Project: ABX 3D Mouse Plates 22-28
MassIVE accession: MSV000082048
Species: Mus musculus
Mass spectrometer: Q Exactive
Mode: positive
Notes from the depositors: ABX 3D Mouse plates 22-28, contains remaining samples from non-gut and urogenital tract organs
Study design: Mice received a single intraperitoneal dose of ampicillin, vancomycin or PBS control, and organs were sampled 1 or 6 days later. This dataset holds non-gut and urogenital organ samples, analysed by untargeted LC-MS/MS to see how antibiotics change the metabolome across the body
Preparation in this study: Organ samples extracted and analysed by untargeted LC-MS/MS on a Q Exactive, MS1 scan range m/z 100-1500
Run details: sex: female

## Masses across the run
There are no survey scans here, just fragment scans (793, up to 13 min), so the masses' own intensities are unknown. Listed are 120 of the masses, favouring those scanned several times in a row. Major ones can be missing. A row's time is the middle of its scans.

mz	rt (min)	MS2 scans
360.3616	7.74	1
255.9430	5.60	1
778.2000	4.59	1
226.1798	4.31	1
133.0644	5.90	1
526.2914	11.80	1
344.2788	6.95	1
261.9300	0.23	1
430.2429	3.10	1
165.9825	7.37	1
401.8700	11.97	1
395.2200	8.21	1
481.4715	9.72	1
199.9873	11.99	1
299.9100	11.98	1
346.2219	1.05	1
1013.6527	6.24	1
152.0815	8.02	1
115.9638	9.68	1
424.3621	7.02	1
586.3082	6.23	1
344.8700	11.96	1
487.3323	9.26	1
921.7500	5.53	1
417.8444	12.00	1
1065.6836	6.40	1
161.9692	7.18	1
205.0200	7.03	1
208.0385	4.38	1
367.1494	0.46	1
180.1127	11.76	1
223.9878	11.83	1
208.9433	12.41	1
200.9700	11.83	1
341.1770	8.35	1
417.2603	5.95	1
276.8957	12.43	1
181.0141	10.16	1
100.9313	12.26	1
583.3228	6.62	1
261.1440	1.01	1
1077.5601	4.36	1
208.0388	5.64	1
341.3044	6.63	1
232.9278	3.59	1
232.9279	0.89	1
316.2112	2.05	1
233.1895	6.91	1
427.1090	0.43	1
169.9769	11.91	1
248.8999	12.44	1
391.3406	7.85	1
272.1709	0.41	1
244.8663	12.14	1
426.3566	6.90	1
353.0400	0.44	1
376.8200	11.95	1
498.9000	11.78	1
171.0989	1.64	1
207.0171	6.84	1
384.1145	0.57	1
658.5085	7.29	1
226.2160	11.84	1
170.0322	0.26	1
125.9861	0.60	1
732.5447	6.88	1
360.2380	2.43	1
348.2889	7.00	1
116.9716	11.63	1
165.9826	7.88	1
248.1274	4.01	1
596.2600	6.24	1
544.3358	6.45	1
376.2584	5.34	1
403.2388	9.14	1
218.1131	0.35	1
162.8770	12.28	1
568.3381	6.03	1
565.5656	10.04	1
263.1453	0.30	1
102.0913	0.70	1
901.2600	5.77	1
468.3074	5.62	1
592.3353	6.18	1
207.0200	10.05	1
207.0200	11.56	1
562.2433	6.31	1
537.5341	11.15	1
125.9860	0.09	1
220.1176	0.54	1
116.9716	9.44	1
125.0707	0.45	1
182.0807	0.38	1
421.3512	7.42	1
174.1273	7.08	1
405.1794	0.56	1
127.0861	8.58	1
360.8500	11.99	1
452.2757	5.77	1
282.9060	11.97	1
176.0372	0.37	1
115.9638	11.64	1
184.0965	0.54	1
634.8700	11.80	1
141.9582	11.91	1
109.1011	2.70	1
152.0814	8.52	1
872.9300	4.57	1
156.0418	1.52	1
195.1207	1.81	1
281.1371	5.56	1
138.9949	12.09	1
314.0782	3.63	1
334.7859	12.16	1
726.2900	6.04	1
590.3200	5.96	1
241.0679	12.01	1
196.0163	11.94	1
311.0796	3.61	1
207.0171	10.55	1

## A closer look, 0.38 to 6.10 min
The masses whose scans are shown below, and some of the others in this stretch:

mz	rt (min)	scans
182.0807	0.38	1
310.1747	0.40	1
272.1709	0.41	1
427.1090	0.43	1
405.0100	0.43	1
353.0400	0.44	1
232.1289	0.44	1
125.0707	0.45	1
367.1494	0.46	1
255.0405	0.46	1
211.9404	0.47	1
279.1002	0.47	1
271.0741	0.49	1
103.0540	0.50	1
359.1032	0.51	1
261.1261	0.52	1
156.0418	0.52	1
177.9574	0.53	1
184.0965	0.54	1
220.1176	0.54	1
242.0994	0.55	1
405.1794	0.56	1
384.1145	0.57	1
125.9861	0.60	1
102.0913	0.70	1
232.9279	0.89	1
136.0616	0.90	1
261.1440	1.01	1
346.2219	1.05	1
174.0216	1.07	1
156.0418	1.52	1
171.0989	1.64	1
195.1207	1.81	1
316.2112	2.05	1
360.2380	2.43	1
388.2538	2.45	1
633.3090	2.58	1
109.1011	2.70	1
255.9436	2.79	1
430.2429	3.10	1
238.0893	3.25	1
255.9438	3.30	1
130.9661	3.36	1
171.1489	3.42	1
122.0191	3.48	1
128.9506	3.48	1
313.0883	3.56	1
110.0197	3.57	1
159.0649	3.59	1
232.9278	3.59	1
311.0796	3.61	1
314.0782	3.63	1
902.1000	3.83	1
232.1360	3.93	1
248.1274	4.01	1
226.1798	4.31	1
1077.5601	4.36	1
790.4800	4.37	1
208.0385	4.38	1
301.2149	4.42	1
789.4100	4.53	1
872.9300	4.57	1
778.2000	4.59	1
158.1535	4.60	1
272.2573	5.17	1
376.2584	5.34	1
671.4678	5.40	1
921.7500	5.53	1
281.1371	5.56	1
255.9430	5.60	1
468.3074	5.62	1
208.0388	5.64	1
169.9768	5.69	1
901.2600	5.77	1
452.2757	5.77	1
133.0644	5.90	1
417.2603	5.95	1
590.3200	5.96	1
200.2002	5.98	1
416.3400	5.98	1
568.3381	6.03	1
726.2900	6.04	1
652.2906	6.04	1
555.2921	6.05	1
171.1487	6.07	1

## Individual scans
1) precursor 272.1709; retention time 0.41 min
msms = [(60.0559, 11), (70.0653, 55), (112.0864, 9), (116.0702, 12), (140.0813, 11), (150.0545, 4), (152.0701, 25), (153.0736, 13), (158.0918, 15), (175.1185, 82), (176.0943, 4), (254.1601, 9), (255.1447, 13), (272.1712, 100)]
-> Tentatively Prolylarginine, N=C(N)NCCCC(NC(=O)C1CCCN1)C(=O)O or a related isomer (C11H21N5O3, [M+H]+).
Possible structures for C11H21N5O3 [M+H]+ (probability): Prolylarginine, N=C(N)NCCCC(NC(=O)C1CCCN1)C(=O)O (0.43) | other (0.57)
Assigned peaks: m/z 70.0653 C4H8N+ | m/z 112.0864 C5H10N3+ | m/z 116.0702 C5H10NO2+ | m/z 140.0813 C6H10N3O+ | m/z 150.0545 C8H8NO2+ | m/z 152.0701 C8H10NO2+ | m/z 158.0918 C6H12N3O2+ | m/z 175.1185 C6H15N4O2+ (C5H7NO lost) | m/z 254.1601 C11H20N5O2+ (H2O lost) | m/z 255.1447 C11H19N4O3+ (NH3 lost) | m/z 272.1712 C11H22N5O3+ precursor

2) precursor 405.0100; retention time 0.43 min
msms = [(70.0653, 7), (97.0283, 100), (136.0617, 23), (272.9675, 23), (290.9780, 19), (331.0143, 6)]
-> Precursor loses C5H8O4 to 272.9675. By mass alone: 136.0617 C5H6N5+, 97.0283 C5H5O2+, 70.0653 C4H8N+. Possible markers: 136.0617 (protonated adenine). Candidate ion formulas, none certain: C10H11N6O8P2+ 0.08. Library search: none.

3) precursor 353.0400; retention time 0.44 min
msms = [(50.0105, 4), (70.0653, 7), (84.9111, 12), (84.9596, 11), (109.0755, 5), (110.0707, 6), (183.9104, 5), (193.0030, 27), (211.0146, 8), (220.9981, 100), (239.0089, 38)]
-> Precursor loses C5H8O4 to 220.9981. Candidate ion formulas, none certain: C9H15N4O7P2+ 0.61. Under C9H15N4O7P2+: peaks explained: 239.0089 C4H9N4O4P2+, 220.9981 C4H7N4O3P2+, 110.0707 C5H8N3+, 109.0755 C6H9N2+, 70.0653 C4H8N+. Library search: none.

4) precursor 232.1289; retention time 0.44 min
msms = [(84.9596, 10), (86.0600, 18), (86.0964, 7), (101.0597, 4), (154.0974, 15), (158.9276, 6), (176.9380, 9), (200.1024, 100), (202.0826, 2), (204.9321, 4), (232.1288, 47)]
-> Likely formula C9H17N3O4 ([M+H]+, ion C9H18N3O4+). This scan alone may not settle the call.
Assigned peaks: m/z 86.0600 C4H8NO+ | m/z 86.0964 C5H12N+ | m/z 154.0974 C7H12N3O+ (C2H6O3 lost) | m/z 200.1024 C8H14N3O3+ (CH4O lost) | m/z 232.1288 C9H18N3O4+ precursor

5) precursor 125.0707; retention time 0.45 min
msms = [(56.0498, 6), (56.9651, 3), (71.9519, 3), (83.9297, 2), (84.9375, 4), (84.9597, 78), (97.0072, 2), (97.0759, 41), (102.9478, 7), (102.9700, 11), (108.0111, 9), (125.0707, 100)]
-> Likely formula C6H8N2O ([M+H]+, ion C6H9N2O+).

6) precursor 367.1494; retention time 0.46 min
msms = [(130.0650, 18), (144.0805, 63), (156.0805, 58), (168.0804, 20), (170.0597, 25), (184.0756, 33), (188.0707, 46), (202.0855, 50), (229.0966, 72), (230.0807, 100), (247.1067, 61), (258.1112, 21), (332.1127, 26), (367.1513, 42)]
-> Precursor loses H2O + NH3 to 332.1127. Candidate ion formulas, none certain: C17H23N2O7+ 0.90. The first would be C17H22N2O7 as [M+H]+. Under C17H23N2O7+: peaks explained: 332.1127 C17H18NO6+, 258.1112 C15H16NO3+, 247.1067 C13H15N2O3+, 230.0807 C13H12NO3+, 229.0966 C13H13N2O2+, 202.0855 C12H12NO2+, 188.0707 C11H10NO2+, 184.0756 C12H10NO+, 170.0597 C11H8NO+, 168.0804 C12H10N+, 156.0805 C11H10N+, 144.0805 C10H10N+, 130.0650 C9H8N+. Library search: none.

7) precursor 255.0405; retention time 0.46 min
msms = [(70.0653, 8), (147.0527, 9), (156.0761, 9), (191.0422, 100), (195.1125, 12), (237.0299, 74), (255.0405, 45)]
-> Best ion formula, uncertain: C8H12N2NaO4S+.
Assigned peaks: m/z 70.0653 C4H8N+ | m/z 147.0527 C6H8N2NaO+ | m/z 191.0422 C7H8N2NaO3+ (CH4OS lost) | m/z 237.0299 C8H10N2NaO3S+ (H2O lost) | m/z 255.0405 C8H12N2NaO4S+ precursor

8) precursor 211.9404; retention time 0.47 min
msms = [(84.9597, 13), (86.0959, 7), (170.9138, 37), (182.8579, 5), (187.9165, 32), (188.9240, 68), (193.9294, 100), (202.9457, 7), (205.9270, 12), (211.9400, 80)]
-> Likely inorganic or metal-containing ion.

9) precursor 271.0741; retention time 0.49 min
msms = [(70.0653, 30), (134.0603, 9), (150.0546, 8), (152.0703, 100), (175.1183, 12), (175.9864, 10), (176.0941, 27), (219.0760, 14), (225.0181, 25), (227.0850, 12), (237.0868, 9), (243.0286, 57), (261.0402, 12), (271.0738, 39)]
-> Likely formula C11H14N2O4S ([M+H]+, ion C11H15N2O4S+). This scan alone may not settle the call.
Possible structures for C11H14N2O4S [M+H]+ (probability): Cc1ncc(CO)c(C2NC(C(=O)O)CS2)c1O (0.17) | Cc1ncc(CO)c(C=NC(CS)C(=O)O)c1O (in silico) (0.03) | other (0.80)
Assigned peaks: m/z 70.0653 C4H8N+ | m/z 134.0603 C8H8NO+ | m/z 150.0546 C8H8NO2+ | m/z 152.0703 C8H10NO2+ | m/z 176.0941 C10H12N2O+• | m/z 219.0760 C11H11N2O3+ | m/z 227.0850 C10H15N2O2S+ (CO2 lost) | m/z 237.0868 C11H13N2O4+ (H2S lost) | m/z 271.0738 C11H15N2O4S+ precursor

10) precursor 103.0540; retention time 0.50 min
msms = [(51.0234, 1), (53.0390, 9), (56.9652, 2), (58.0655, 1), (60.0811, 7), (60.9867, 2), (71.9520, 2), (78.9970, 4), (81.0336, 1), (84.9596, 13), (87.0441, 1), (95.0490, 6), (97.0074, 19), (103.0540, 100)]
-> Ion formula C8H7+; adduct and structure open. This scan alone may not settle the call.

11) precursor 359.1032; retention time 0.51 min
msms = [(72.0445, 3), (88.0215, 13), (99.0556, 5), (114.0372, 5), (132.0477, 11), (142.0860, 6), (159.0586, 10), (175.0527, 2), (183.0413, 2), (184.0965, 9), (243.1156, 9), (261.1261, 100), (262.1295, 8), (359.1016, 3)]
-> Likely Phosphopantetheine, CC(C)(COP(=O)(O)O)C(O)C(=O)NCCC(=O)NCCS (C11H23N2O7PS, [M+H]+).
Possible structures for C11H23N2O7PS [M+H]+ (probability): Phosphopantetheine, CC(C)(COP(=O)(O)O)C(O)C(=O)NCCC(=O)NCCS (0.79) | other (0.21)
Assigned peaks: m/z 88.0215 C3H6NS+ | m/z 99.0556 C4H7N2O+ | m/z 114.0372 C5H8NS+ | m/z 132.0477 C5H10NOS+ (piece *CCC(=O)NCCS) | m/z 142.0860 C7H12NO2+ | m/z 159.0586 C6H11N2OS+ | m/z 184.0965 C9H14NO3+ | m/z 261.1261 C11H21N2O3S+ (piece *CC(C)(C)C(O)C(=O)NCCC(=O)NCCS) | m/z 359.1016 C11H24N2O7PS+ precursor

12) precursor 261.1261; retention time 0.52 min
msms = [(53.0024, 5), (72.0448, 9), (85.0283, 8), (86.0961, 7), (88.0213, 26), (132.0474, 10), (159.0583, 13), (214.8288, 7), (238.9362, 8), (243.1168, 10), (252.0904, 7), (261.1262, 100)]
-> Likely formula C11H20N2O3S ([M+H]+, ion C11H21N2O3S+).
Possible structures for C11H20N2O3S [M+H]+ (probability): CC(O)C1CC2SC(N(C)C)=NC2C(O)C1O (0.38) | CN(C)C(=O)C1CSCN1C(=O)OC(C)(C)C (0.04) | other (0.58)
Assigned peaks: m/z 53.0024 C3HO+ | m/z 72.0448 C3H6NO+ | m/z 85.0283 C4H5O2+ | m/z 86.0961 C5H12N+ | m/z 88.0213 C3H6NS+ | m/z 132.0474 C5H10NOS+ | m/z 159.0583 C6H11N2OS+ | m/z 261.1262 C11H21N2O3S+ precursor

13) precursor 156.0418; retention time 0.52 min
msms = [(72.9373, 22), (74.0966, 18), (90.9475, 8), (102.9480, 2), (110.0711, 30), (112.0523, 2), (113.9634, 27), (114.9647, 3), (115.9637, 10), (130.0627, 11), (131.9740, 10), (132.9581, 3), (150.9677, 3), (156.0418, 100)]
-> No formula scored well. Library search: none.

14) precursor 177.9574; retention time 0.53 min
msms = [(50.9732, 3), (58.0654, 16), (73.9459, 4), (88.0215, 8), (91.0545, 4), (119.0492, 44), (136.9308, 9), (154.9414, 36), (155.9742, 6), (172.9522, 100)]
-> Likely inorganic or metal-containing ion. This scan alone may not settle the call.

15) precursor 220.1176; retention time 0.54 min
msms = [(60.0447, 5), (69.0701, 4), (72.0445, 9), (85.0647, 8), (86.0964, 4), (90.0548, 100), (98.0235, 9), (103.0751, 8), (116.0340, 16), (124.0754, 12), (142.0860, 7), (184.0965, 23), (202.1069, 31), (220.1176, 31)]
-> Putatively pantothenic acid (C9H17NO5, [M+H]+): CC(C)(CO)C(O)C(=O)NCCC(=O)O.
Assigned peaks: m/z 69.0701 C5H9+ | m/z 72.0445 C3H6NO+ | m/z 85.0647 C5H9O+ | m/z 86.0964 C5H12N+ | m/z 90.0548 C3H8NO2+ | m/z 98.0235 C4H4NO2+ | m/z 103.0751 C5H11O2+ (piece *C(O)C(C)(C)CO) | m/z 116.0340 C4H6NO3+ (piece *C(=O)NCCC(=O)O) | m/z 124.0754 C7H10NO+ | m/z 142.0860 C7H12NO2+ (C2H6O3 lost) | m/z 184.0965 C9H14NO3+ (2 H2O lost) | m/z 202.1069 C9H16NO4+ (H2O lost) | m/z 220.1176 C9H18NO5+ precursor

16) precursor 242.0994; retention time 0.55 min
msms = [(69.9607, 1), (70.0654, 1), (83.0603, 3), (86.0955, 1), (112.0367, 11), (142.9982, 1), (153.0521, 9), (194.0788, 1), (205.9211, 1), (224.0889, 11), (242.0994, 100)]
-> Appears at about the same time as scan 15, and the two masses fit one molecule, C9H17NO5, as [M+H]+ there and [M+Na]+ here. Likely pantothenic acid, CC(C)(CO)C(O)C(=O)NCCC(=O)O (C9H17NO5, [M+Na]+).
Possible structures for C9H17NO5 [M+Na]+ (probability): pantothenic acid, CC(C)(CO)C(O)C(=O)NCCC(=O)O (0.83) | other (0.17)
Assigned peaks: m/z 70.0654 C4H8N+ | m/z 86.0955 C5H12N+ | m/z 112.0367 C3H7NNaO2+ | m/z 153.0521 C6H10NaO3+ (C3H7NO2 lost) | m/z 194.0788 C8H13NNaO3+ (CH4O2 lost) | m/z 224.0889 C9H15NNaO4+ (H2O lost) | m/z 242.0994 C9H17NNaO5+ precursor

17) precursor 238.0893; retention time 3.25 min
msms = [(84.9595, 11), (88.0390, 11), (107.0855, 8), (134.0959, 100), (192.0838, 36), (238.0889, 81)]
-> Likely formula C12H15NO2S ([M+H]+, ion C12H16NO2S+).
Possible structures for C12H15NO2S [M+H]+ (probability): Cc1cc(C)c2c(c1)SC(C(=O)O)CN2C (0.07) | Cc1cc(C)c2c(c1)N(C)CC(C(=O)O)S2 (0.04) | 2-(1-phenylethyl)-1,3-thiazolidine-4-carboxylic acid, CC(c1ccccc1)C1NC(C(=O)O)CS1 (0.04) | other (0.85)
Assigned peaks: m/z 88.0390 C3H6NO2+ | m/z 107.0855 C8H11+ | m/z 134.0959 C9H12N+ | m/z 192.0838 C11H14NS+ (CH2O2 lost) | m/z 238.0889 C12H16NO2S+ precursor

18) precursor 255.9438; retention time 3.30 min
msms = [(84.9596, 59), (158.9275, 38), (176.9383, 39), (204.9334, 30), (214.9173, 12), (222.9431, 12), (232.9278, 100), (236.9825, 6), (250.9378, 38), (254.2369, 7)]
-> Likely inorganic or metal-containing ion.

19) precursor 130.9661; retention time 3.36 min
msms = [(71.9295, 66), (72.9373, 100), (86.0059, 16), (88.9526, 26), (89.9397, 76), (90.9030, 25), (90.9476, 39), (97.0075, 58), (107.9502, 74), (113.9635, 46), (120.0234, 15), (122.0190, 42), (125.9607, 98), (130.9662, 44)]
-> Likely iron adduct ion: FeC2H5NO2+.

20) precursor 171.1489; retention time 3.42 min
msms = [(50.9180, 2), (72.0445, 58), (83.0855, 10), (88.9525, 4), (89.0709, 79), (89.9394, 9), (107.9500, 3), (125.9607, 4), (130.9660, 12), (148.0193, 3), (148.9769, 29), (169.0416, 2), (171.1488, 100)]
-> [M+H]+ of C9H18N2O; best candidate, uncertain: 3-Cyclohexyl-1,1-dimethylurea, CN(C)C(=O)NC1CCCCC1.
Possible structures for C9H18N2O [M+H]+ (probability): 3-Cyclohexyl-1,1-dimethylurea, CN(C)C(=O)NC1CCCCC1 (0.59) | other (0.41)
Assigned peaks: m/z 72.0445 C3H6NO+ (C6H13N lost) | m/z 83.0855 C6H11+ (C3H8N2O lost) | m/z 89.0709 C3H9N2O+ (C6H10 lost) | m/z 171.1488 C9H19N2O+ precursor

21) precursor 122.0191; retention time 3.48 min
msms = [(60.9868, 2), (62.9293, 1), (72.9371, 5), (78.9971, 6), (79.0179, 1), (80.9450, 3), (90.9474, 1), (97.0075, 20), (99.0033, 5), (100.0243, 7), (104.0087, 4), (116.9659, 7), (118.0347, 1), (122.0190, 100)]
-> Likely magnesium adduct ion: MgC3H7O2Na+. This scan alone may not settle the call.

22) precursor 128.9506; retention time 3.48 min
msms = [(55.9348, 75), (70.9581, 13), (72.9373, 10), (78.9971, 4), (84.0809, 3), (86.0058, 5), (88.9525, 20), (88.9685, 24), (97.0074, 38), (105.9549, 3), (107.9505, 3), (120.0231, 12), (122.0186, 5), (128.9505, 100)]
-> Likely inorganic or metal-containing ion.

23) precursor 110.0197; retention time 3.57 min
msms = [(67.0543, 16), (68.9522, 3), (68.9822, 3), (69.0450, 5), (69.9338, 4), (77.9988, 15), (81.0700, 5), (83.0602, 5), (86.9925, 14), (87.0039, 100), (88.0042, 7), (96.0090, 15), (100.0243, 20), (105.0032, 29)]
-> Likely inorganic or metal-containing ion. This scan alone may not settle the call.

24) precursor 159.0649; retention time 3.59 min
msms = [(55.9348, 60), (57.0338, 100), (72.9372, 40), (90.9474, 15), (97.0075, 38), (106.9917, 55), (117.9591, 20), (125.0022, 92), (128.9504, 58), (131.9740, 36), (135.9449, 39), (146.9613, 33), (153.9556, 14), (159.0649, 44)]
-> Best ion formula, uncertain: C7H11O4+. This scan alone may not settle the call. Much of the strong signal is not assigned to this ion.

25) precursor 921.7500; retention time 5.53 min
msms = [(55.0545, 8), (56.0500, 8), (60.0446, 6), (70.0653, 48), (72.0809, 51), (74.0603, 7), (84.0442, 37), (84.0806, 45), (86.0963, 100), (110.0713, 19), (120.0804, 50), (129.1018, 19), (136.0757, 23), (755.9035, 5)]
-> By mass alone: 136.0757 C8H10NO+, 129.1018 C6H13N2O+, 120.0804 C8H10N+, 110.0713 C5H8N3+, 86.0963 C5H12N+, 84.0806 C5H10N+, 84.0442 C4H6NO+, 74.0603 C3H8NO+, 72.0809 C4H10N+, 70.0653 C4H8N+, 60.0446 C2H6NO+, 55.0545 C4H7+. Possible markers: 136.0757 (tyrosine immonium), 120.0804 (phenylalanine immonium), 110.0713 (histidine immonium). No formula scored well. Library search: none.

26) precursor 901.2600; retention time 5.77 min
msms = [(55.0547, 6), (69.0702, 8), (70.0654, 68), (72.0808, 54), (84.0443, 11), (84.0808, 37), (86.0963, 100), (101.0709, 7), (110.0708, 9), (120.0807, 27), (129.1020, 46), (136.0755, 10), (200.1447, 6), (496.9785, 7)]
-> By mass alone: 136.0755 C8H10NO+, 129.1020 C6H13N2O+, 120.0807 C8H10N+, 110.0708 C5H8N3+, 101.0709 C4H9N2O+, 86.0963 C5H12N+, 84.0808 C5H10N+, 84.0443 C4H6NO+, 72.0808 C4H10N+, 70.0654 C4H8N+, 69.0702 C5H9+. Possible markers: 120.0807 (phenylalanine immonium), 86.0963 (leucine or isoleucine immonium), 84.0808 (lysine or pipecolate immonium). No formula scored well. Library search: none.

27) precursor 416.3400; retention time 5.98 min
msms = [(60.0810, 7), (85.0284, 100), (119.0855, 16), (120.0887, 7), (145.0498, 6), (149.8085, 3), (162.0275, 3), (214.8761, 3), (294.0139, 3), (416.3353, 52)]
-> By mass alone: 119.0855 C9H11+, 85.0284 C4H5O2+, 60.0810 C3H10N+. Possible markers: 85.0284 (the acylcarnitine marker). No formula scored well. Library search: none.

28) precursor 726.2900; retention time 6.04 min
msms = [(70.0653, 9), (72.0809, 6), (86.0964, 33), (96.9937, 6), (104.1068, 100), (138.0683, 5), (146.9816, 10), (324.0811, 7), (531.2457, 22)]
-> By mass alone: 104.1068 C5H14NO+, 86.0964 C5H12N+, 72.0809 C4H10N+, 70.0653 C4H8N+. Possible markers: 104.1068 (choline), 86.0964 (leucine or isoleucine immonium). No formula scored well. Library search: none.

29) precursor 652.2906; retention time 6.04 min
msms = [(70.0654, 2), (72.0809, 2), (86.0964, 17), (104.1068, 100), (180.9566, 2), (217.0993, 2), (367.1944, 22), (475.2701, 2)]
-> By mass alone: 104.1068 C5H14NO+, 86.0964 C5H12N+. Possible markers: 104.1068 (choline), 86.0964 (leucine or isoleucine immonium). No formula scored well. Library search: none.

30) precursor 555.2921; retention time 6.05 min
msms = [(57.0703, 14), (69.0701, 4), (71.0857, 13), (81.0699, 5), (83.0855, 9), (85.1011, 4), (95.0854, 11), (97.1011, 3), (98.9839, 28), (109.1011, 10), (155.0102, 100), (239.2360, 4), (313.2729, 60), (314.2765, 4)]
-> Probably LPI 16:0, C25H49O12P, as [M+H-H2O]+.
Assigned peaks: m/z 57.0703 C4H9+ | m/z 69.0701 C5H9+ | m/z 71.0857 C5H11+ | m/z 81.0699 C6H9+ | m/z 83.0855 C6H11+ | m/z 85.1011 C6H13+ | m/z 95.0854 C7H11+ | m/z 98.9839 H4O4P+ | m/z 109.1011 C8H13+ | m/z 155.0102 C3H8O5P+ | m/z 239.2360 C16H31O+ | m/z 313.2729 C19H37O3+

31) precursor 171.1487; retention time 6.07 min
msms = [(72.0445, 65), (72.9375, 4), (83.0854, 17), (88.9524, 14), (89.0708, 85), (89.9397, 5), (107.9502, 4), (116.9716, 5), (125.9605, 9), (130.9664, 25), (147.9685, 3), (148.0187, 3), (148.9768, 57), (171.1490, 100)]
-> [M+H]+ of C9H18N2O; best candidate, uncertain: 3-Cyclohexyl-1,1-dimethylurea, CN(C)C(=O)NC1CCCCC1.
Possible structures for C9H18N2O [M+H]+ (probability): 3-Cyclohexyl-1,1-dimethylurea, CN(C)C(=O)NC1CCCCC1 (0.59) | other (0.41)
Assigned peaks: m/z 72.0445 C3H6NO+ (C6H13N lost) | m/z 83.0854 C6H11+ (C3H8N2O lost) | m/z 89.0708 C3H9N2O+ (C6H10 lost) | m/z 171.1490 C9H19N2O+ precursor

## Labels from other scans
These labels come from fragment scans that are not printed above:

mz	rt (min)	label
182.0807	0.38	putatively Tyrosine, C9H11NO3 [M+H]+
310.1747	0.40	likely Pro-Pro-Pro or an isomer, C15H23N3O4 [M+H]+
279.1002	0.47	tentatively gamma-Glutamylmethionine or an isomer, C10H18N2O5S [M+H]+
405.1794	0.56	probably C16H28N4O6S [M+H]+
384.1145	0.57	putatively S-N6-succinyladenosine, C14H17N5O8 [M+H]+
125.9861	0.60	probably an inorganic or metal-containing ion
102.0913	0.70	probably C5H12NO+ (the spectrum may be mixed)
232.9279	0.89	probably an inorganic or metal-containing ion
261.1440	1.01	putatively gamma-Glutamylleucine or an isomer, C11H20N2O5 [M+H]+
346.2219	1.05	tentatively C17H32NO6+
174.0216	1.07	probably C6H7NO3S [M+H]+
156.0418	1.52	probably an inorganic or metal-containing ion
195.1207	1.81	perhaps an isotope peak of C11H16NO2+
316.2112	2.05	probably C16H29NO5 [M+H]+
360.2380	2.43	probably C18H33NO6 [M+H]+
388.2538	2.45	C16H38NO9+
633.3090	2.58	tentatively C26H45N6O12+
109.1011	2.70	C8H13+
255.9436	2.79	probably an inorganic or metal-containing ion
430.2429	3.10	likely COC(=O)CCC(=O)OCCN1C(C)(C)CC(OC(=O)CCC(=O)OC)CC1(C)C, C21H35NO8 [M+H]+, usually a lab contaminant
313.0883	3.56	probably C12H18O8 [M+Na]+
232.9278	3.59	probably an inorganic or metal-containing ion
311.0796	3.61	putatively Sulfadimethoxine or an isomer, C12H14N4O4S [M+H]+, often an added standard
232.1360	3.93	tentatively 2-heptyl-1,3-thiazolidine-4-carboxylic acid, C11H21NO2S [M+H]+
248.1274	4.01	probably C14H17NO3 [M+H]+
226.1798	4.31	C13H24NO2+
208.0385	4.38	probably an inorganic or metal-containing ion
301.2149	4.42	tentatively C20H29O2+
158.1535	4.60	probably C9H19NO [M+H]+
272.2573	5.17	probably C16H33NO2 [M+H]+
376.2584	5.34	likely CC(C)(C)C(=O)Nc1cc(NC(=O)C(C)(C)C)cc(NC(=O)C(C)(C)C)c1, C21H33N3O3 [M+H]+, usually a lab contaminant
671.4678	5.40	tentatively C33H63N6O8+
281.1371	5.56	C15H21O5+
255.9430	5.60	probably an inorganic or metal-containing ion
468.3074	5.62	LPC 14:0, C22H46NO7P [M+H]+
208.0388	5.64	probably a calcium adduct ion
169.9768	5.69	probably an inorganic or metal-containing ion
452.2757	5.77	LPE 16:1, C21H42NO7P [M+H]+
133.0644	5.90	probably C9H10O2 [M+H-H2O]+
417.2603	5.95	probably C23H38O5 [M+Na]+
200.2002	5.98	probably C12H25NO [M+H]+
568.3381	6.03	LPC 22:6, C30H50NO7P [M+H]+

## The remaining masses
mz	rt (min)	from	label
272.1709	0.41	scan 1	tentatively Prolylarginine or an isomer, C11H21N5O3 [M+H]+
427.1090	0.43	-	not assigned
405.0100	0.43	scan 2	not assigned
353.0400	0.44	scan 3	not assigned
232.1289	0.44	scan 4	probably C9H17N3O4 [M+H]+
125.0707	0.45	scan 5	probably C6H8N2O [M+H]+
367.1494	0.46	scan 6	not assigned
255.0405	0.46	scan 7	tentatively C8H12N2NaO4S+
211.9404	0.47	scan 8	probably an inorganic or metal-containing ion
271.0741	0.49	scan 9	probably C11H14N2O4S [M+H]+
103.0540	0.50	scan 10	probably C8H7+
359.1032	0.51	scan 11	likely Phosphopantetheine, C11H23N2O7PS [M+H]+
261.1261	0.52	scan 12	probably C11H20N2O3S [M+H]+
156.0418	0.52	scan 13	not assigned
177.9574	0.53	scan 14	probably an inorganic or metal-containing ion
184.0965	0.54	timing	probably [M+H-2H2O]+ of the molecule that gives 220.1176 (putatively pantothenic acid)
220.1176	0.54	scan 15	putatively pantothenic acid, C9H17NO5 [M+H]+
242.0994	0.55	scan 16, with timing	probably [M+Na]+ of the molecule that gives 220.1176 (putatively pantothenic acid)
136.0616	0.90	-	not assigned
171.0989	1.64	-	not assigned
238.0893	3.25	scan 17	probably C12H15NO2S [M+H]+
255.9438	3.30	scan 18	probably an inorganic or metal-containing ion
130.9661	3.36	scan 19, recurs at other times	probably an iron adduct ion (perhaps background, or a peak's tail)
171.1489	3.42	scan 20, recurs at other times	tentatively 3-Cyclohexyl-1,1-dimethylurea, C9H18N2O [M+H]+ (perhaps background, or a peak's tail)
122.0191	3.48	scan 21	probably a magnesium adduct ion
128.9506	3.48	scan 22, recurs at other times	probably an inorganic or metal-containing ion (perhaps background, or a peak's tail)
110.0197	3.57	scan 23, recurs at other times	probably an inorganic or metal-containing ion (perhaps background, or a peak's tail)
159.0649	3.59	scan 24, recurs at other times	tentatively C7H11O4+ (the spectrum may be mixed) (perhaps background, or a peak's tail)
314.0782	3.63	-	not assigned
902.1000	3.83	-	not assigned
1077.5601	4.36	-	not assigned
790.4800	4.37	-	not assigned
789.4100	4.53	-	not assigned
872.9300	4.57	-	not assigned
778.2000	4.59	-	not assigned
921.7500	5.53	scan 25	not assigned
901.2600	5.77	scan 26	not assigned
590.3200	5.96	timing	probably [M+Na]+ of the molecule that gives 568.3381 (LPC 22:6)
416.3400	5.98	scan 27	not assigned
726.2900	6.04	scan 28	not assigned
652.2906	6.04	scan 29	not assigned
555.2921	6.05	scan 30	likely LPI 16:0, C25H49O12P [M+H-H2O]+
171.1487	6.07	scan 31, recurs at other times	tentatively 3-Cyclohexyl-1,1-dimethylurea, C9H18N2O [M+H]+ (perhaps background, or a peak's tail)

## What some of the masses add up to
- At 0.54 min, 3 masses probably come from one molecule, putatively pantothenic acid (C9H17NO5): 220.1176 [M+H]+, 242.0994 [M+Na]+ and 184.0965 [M+H-2H2O]+.
- At 6.03 min, 2 masses probably come from one molecule, LPC 22:6 (C30H50NO7P): 568.3381 [M+H]+ and 590.3200 [M+Na]+.